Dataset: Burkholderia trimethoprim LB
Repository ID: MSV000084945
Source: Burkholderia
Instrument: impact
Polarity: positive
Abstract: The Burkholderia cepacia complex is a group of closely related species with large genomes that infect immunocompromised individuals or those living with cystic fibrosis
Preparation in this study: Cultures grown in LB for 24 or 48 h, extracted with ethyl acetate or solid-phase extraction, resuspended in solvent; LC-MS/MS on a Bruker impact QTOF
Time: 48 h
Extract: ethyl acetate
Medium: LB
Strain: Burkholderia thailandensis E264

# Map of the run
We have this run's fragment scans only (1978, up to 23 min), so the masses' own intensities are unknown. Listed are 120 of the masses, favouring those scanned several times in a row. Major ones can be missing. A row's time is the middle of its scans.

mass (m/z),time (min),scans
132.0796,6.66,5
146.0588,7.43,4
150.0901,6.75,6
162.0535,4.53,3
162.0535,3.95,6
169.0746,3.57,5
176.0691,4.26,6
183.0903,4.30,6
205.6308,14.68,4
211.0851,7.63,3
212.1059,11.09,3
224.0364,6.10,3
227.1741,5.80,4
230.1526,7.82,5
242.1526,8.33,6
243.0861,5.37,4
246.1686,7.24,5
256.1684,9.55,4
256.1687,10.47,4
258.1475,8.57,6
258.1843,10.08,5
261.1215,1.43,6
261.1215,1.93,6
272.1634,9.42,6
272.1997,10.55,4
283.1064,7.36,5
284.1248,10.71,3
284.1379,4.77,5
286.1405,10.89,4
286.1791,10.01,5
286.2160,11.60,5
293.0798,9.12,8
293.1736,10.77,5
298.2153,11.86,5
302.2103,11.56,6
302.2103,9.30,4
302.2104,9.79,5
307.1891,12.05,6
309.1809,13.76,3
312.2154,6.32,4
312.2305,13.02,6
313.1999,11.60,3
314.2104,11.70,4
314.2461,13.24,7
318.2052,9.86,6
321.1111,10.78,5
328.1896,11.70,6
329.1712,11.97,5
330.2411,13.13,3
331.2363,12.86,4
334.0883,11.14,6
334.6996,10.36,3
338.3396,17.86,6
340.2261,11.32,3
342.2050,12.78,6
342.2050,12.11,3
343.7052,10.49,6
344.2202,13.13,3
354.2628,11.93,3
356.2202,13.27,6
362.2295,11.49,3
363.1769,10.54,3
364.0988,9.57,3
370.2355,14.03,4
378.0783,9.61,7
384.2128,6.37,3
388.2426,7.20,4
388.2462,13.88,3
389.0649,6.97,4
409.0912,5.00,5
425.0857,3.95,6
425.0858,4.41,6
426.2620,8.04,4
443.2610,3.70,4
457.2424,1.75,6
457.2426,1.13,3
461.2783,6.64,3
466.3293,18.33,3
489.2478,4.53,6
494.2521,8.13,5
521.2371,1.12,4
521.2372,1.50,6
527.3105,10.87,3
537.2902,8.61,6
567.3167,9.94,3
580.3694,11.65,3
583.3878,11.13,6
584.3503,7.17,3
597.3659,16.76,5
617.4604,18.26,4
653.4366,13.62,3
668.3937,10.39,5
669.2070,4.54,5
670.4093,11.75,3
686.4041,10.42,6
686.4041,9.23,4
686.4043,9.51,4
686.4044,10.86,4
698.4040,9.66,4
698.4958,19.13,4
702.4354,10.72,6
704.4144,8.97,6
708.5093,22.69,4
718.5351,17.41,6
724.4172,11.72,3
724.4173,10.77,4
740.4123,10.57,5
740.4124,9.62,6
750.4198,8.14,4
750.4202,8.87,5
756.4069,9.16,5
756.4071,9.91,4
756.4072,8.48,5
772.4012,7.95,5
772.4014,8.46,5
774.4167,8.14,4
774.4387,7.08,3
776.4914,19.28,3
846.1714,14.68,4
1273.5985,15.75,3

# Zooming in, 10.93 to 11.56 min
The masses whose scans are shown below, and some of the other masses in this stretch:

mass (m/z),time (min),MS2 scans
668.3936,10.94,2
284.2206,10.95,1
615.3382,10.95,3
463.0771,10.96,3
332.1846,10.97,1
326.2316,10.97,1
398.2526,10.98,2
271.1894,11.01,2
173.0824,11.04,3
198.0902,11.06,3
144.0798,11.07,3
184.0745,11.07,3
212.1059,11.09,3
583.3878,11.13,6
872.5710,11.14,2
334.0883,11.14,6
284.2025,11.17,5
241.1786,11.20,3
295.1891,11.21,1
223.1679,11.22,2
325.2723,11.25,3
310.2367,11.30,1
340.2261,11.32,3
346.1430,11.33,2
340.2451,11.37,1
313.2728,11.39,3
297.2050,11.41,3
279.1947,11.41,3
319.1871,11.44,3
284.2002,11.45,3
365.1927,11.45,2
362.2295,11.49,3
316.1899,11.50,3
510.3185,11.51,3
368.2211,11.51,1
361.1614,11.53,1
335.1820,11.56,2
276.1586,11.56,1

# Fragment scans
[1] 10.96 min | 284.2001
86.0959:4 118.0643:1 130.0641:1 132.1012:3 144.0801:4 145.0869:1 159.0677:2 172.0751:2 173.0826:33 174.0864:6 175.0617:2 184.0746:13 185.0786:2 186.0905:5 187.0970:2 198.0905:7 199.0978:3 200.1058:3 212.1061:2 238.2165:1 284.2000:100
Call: Small ions: 144.0801 C10H10N+, 86.0959 C5H12N+. Ranked ion formulas (unconfirmed): C19H26NO+, score 0.79. If right, neutral C19H25NO, [M+H]+. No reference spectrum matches.

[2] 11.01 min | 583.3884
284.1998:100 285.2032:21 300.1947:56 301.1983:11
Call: Ranked ion formulas (unconfirmed): C31H55N2O8+, score 0.10. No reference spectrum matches.

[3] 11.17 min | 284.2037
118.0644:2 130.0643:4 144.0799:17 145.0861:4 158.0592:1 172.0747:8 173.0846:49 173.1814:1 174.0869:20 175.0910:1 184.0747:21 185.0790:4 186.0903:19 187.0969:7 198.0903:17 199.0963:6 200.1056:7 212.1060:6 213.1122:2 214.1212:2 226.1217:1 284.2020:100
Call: No confident formula. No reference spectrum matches.

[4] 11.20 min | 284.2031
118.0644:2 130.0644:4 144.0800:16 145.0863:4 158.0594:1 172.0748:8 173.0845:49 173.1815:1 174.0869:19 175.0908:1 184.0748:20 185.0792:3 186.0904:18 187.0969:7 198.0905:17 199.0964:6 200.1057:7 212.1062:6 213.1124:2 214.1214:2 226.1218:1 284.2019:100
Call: No confident formula. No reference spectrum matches.

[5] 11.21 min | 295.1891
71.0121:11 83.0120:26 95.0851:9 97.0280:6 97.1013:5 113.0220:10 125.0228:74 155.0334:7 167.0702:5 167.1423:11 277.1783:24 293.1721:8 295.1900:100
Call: Likely formula C17H26O4 ([M+H]+, ion C17H27O4+).

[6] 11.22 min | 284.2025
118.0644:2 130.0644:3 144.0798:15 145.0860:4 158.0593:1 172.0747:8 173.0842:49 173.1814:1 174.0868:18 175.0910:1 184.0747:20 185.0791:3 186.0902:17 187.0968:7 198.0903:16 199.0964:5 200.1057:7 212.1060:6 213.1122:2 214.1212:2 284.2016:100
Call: No confident formula. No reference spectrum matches.

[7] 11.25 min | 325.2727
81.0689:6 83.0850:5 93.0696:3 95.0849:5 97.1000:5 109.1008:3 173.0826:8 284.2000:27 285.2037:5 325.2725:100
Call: The ion is C20H37O3+. This scan alone may not settle the call.

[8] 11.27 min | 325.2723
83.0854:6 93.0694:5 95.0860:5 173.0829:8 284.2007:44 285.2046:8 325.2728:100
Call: The ion is C20H37O3+. This scan alone may not settle the call.

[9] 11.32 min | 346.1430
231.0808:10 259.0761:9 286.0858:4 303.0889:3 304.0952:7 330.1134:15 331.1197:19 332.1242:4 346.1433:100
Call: Mass differences fit C3H6 to 304.0952. No confident formula. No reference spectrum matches.

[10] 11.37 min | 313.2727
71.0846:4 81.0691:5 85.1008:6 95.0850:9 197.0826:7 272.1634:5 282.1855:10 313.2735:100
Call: Ion formula probably C19H37O3+. Possibly formed in the source.

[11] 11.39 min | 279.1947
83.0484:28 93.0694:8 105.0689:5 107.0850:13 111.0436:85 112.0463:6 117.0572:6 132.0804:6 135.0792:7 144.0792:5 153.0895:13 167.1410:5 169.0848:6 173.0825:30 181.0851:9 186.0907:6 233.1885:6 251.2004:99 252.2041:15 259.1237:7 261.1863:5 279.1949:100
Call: Mass differences fit CO to 251.2004. Ion formula probably C17H27O3+. This ion alone may not settle the call.

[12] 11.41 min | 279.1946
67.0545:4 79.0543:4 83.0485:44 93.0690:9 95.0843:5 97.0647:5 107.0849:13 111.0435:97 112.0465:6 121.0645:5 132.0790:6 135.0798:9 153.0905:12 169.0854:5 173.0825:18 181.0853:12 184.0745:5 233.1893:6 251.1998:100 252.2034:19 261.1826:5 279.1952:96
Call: The ion is C17H27O3+. This ion alone may not settle the call.

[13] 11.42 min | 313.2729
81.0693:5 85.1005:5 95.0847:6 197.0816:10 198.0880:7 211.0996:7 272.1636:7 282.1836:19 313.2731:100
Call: Ion formula probably C19H37O3+. Possibly formed in the source.

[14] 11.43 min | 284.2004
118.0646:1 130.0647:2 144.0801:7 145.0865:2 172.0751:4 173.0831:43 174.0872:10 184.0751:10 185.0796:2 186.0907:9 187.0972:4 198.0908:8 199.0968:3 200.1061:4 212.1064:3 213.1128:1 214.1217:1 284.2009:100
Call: Tentatively 3-methyl-2-[(E)-non-2-enyl]-1H-quinolin-4-one, CCCCCCC=CCc1[nH]c2ccccc2c(=O)c1C (C19H25NO, [M+H]+).
Candidates for C19H25NO [M+H]+, with the chance of each:
- 3-methyl-2-[(E)-non-2-enyl]-1H-quinolin-4-one, CCCCCCC=CCc1[nH]c2ccccc2c(=O)c1C (62%)
- 2-methyl-3-[(Z)-non-2-enyl]-1H-quinolin-4-one, CCCCCCC=CCc1c(C)[nH]c2ccccc2c1=O (6%)
- not listed (32%)

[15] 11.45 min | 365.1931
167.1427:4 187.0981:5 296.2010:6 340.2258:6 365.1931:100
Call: The ion is C20H29O6+. This scan alone may not settle the call.

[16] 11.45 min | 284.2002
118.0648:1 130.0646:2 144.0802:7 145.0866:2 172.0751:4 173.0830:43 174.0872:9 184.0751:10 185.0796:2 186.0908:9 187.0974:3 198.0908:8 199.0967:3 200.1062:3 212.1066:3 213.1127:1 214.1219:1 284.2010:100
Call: Tentatively 3-methyl-2-[(E)-non-2-enyl]-1H-quinolin-4-one, CCCCCCC=CCc1[nH]c2ccccc2c(=O)c1C (C19H25NO, [M+H]+). Likely class: Quinolines and derivatives.
Candidates for C19H25NO [M+H]+, with the chance of each:
- 3-methyl-2-[(E)-non-2-enyl]-1H-quinolin-4-one, CCCCCCC=CCc1[nH]c2ccccc2c(=O)c1C (62%)
- 2-methyl-3-[(Z)-non-2-enyl]-1H-quinolin-4-one, CCCCCCC=CCc1c(C)[nH]c2ccccc2c1=O (6%)
- not listed (32%)

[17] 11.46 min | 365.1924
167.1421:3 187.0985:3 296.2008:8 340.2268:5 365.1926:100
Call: Ion formula probably C20H29O6+. This scan alone may not settle the call.

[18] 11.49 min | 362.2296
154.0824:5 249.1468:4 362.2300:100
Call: Ion formula probably C19H33NNaO4+. This ion alone may not settle the call.

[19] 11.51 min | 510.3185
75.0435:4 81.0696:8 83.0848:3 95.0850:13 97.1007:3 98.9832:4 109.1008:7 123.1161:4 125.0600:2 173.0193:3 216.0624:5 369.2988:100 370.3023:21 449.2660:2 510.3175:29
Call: The ion is C24H49NO8P+.

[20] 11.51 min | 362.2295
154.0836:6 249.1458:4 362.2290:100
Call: Ion formula probably C19H33NNaO4+. This ion alone may not settle the call.

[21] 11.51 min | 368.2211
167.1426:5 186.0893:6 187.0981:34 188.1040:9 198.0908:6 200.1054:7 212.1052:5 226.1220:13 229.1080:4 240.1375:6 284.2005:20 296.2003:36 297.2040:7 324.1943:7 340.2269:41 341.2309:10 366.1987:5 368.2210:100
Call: Mass differences fit CO to 340.2269. Ion formula probably C23H30NO3+.

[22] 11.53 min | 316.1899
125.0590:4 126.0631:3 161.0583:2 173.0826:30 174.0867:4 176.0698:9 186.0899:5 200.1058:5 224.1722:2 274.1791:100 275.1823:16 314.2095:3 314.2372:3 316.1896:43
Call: Likely formula C19H25NO3 ([M+H]+, ion C19H26NO3+).

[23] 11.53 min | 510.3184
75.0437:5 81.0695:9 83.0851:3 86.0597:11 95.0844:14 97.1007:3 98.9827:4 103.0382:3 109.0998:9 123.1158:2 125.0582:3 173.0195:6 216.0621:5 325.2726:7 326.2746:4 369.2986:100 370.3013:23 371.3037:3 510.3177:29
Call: Likely formula C24H48NO8P ([M+H]+, ion C24H49NO8P+).

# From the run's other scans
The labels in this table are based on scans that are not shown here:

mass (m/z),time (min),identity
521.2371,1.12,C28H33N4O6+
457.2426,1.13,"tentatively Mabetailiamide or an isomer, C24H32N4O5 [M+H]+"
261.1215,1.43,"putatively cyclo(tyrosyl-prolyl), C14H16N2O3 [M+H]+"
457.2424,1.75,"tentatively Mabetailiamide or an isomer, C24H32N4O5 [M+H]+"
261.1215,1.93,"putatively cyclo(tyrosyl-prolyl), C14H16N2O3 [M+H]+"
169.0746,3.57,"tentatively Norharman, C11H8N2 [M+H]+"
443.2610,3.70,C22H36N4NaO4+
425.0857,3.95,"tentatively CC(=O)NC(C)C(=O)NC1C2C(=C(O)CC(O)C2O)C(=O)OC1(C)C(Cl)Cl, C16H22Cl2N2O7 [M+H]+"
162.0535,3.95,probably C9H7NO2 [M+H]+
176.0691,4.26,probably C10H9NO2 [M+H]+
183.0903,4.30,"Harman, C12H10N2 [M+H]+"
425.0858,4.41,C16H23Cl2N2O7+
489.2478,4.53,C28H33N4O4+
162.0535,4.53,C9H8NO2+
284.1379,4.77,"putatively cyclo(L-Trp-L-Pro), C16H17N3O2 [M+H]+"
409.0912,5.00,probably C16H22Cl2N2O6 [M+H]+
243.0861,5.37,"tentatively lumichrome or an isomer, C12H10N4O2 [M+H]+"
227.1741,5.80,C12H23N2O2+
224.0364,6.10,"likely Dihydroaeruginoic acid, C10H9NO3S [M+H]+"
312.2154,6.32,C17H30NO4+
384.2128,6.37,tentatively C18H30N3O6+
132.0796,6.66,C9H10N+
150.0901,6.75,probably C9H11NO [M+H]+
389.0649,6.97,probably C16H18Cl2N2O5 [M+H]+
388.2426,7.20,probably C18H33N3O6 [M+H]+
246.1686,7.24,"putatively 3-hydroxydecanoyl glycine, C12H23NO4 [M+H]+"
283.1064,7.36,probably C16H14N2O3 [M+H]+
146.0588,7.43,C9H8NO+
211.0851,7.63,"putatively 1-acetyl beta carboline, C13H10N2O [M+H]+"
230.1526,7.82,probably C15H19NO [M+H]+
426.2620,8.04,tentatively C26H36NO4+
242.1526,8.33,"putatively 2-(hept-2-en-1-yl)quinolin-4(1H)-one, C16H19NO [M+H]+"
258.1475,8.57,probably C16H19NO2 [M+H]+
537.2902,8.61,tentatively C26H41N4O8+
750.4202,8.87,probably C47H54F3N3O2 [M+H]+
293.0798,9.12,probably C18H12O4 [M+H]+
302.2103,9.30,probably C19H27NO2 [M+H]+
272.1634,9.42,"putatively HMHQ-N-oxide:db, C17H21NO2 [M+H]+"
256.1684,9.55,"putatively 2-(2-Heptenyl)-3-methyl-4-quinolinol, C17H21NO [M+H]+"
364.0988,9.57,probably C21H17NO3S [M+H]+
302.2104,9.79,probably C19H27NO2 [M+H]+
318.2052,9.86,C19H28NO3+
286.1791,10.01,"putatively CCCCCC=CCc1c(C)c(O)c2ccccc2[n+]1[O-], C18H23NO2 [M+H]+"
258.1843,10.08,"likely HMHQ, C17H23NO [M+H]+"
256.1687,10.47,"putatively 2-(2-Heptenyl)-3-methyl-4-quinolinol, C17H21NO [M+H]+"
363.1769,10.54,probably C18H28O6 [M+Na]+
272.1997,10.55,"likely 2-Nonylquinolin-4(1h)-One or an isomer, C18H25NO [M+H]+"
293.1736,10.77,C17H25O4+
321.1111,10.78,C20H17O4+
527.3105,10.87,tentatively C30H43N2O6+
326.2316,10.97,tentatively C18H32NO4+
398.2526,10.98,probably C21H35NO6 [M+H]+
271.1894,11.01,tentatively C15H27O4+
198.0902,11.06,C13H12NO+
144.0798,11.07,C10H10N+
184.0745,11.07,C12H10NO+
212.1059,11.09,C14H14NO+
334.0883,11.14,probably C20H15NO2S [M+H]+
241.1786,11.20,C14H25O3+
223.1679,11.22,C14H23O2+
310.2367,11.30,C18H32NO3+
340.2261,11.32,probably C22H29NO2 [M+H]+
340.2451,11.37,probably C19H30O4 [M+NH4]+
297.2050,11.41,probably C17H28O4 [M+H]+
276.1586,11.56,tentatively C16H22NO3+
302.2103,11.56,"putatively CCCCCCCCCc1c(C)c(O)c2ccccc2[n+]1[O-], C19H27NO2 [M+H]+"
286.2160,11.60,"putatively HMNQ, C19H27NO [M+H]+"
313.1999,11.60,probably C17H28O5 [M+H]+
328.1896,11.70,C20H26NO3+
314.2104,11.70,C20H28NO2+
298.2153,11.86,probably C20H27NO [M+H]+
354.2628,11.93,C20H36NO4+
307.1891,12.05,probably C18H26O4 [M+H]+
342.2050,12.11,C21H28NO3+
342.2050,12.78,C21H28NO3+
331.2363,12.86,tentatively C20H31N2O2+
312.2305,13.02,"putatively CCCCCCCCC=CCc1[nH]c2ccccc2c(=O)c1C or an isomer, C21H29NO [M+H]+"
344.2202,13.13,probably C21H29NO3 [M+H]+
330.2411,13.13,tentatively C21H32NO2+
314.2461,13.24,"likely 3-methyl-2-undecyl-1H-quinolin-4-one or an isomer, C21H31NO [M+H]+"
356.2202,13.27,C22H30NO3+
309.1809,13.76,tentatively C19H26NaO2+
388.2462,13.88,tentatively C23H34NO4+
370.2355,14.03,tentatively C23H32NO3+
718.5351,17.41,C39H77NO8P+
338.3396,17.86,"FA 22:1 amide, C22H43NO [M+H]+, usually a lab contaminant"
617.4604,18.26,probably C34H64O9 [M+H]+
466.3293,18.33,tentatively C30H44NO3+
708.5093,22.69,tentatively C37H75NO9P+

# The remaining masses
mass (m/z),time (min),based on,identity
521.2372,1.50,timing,probably [2M+H]+ of the molecule that gives 261.1215 (putatively cyclo(tyrosyl-prolyl))
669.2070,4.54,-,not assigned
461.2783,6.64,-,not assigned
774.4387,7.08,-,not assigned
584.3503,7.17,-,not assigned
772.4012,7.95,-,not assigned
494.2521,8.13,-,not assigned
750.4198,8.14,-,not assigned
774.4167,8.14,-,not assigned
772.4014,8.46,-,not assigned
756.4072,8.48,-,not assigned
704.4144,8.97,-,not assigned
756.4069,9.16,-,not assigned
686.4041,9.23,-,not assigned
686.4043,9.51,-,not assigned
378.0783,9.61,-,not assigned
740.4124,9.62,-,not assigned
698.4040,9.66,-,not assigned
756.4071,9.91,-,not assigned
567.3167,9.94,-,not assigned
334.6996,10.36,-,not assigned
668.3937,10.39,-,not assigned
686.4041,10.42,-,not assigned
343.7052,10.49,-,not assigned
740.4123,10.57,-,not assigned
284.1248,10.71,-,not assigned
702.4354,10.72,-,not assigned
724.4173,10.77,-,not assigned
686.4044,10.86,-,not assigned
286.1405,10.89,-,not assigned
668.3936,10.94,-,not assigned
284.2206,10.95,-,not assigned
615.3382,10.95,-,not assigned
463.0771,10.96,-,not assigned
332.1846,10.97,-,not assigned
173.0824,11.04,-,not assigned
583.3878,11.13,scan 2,not assigned
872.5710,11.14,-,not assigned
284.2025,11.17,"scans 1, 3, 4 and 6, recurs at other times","not assigned (perhaps background, or a peak's tail)"
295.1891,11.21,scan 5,probably C17H26O4 [M+H]+
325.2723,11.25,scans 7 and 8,probably C20H37O3+
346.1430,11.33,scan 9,not assigned
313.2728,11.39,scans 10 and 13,tentatively C19H37O3+
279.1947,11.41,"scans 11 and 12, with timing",probably [M+H-H2O]+ of the molecule that gives 297.2050 (C17H28O4)
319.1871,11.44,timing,probably [M+Na]+ of the molecule that gives 297.2050 (C17H28O4)
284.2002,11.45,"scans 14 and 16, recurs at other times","tentatively 3-methyl-2-[(E)-non-2-enyl]-1H-quinolin-4-one, C19H25NO [M+H]+ (perhaps background, or a peak's tail)"
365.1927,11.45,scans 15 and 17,probably C20H29O6+
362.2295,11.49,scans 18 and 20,tentatively C19H33NNaO4+
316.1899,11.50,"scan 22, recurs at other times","probably C19H25NO3 [M+H]+ (perhaps background, or a peak's tail)"
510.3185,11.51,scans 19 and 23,probably C24H48NO8P [M+H]+
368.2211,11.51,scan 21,tentatively C23H30NO3+
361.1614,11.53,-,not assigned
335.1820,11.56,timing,probably [M+Na]+ of the molecule that gives 313.1999 (C17H28O5)
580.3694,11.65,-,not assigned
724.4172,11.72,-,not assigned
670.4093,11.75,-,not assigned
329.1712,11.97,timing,probably [M+Na]+ of the molecule that gives 307.1891 (C18H26O4)
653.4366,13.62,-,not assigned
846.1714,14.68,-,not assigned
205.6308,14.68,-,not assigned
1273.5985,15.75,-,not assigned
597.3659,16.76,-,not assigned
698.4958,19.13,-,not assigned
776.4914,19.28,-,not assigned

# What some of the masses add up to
- At 1.43 min, 2 masses probably come from one molecule, putatively cyclo(tyrosyl-prolyl) (C14H16N2O3): 261.1215 [M+H]+ and 521.2372 [2M+H]+.
- At 11.41 min, 3 masses probably come from one molecule, C17H28O4: 297.2050 [M+H]+, 319.1871 [M+Na]+ and 279.1947 [M+H-H2O]+.
- At 11.60 min, 2 masses probably come from one molecule, C17H28O5: 313.1999 [M+H]+ and 335.1820 [M+Na]+.
- At 12.05 min, 2 masses probably come from one molecule, C18H26O4: 307.1891 [M+H]+ and 329.1712 [M+Na]+.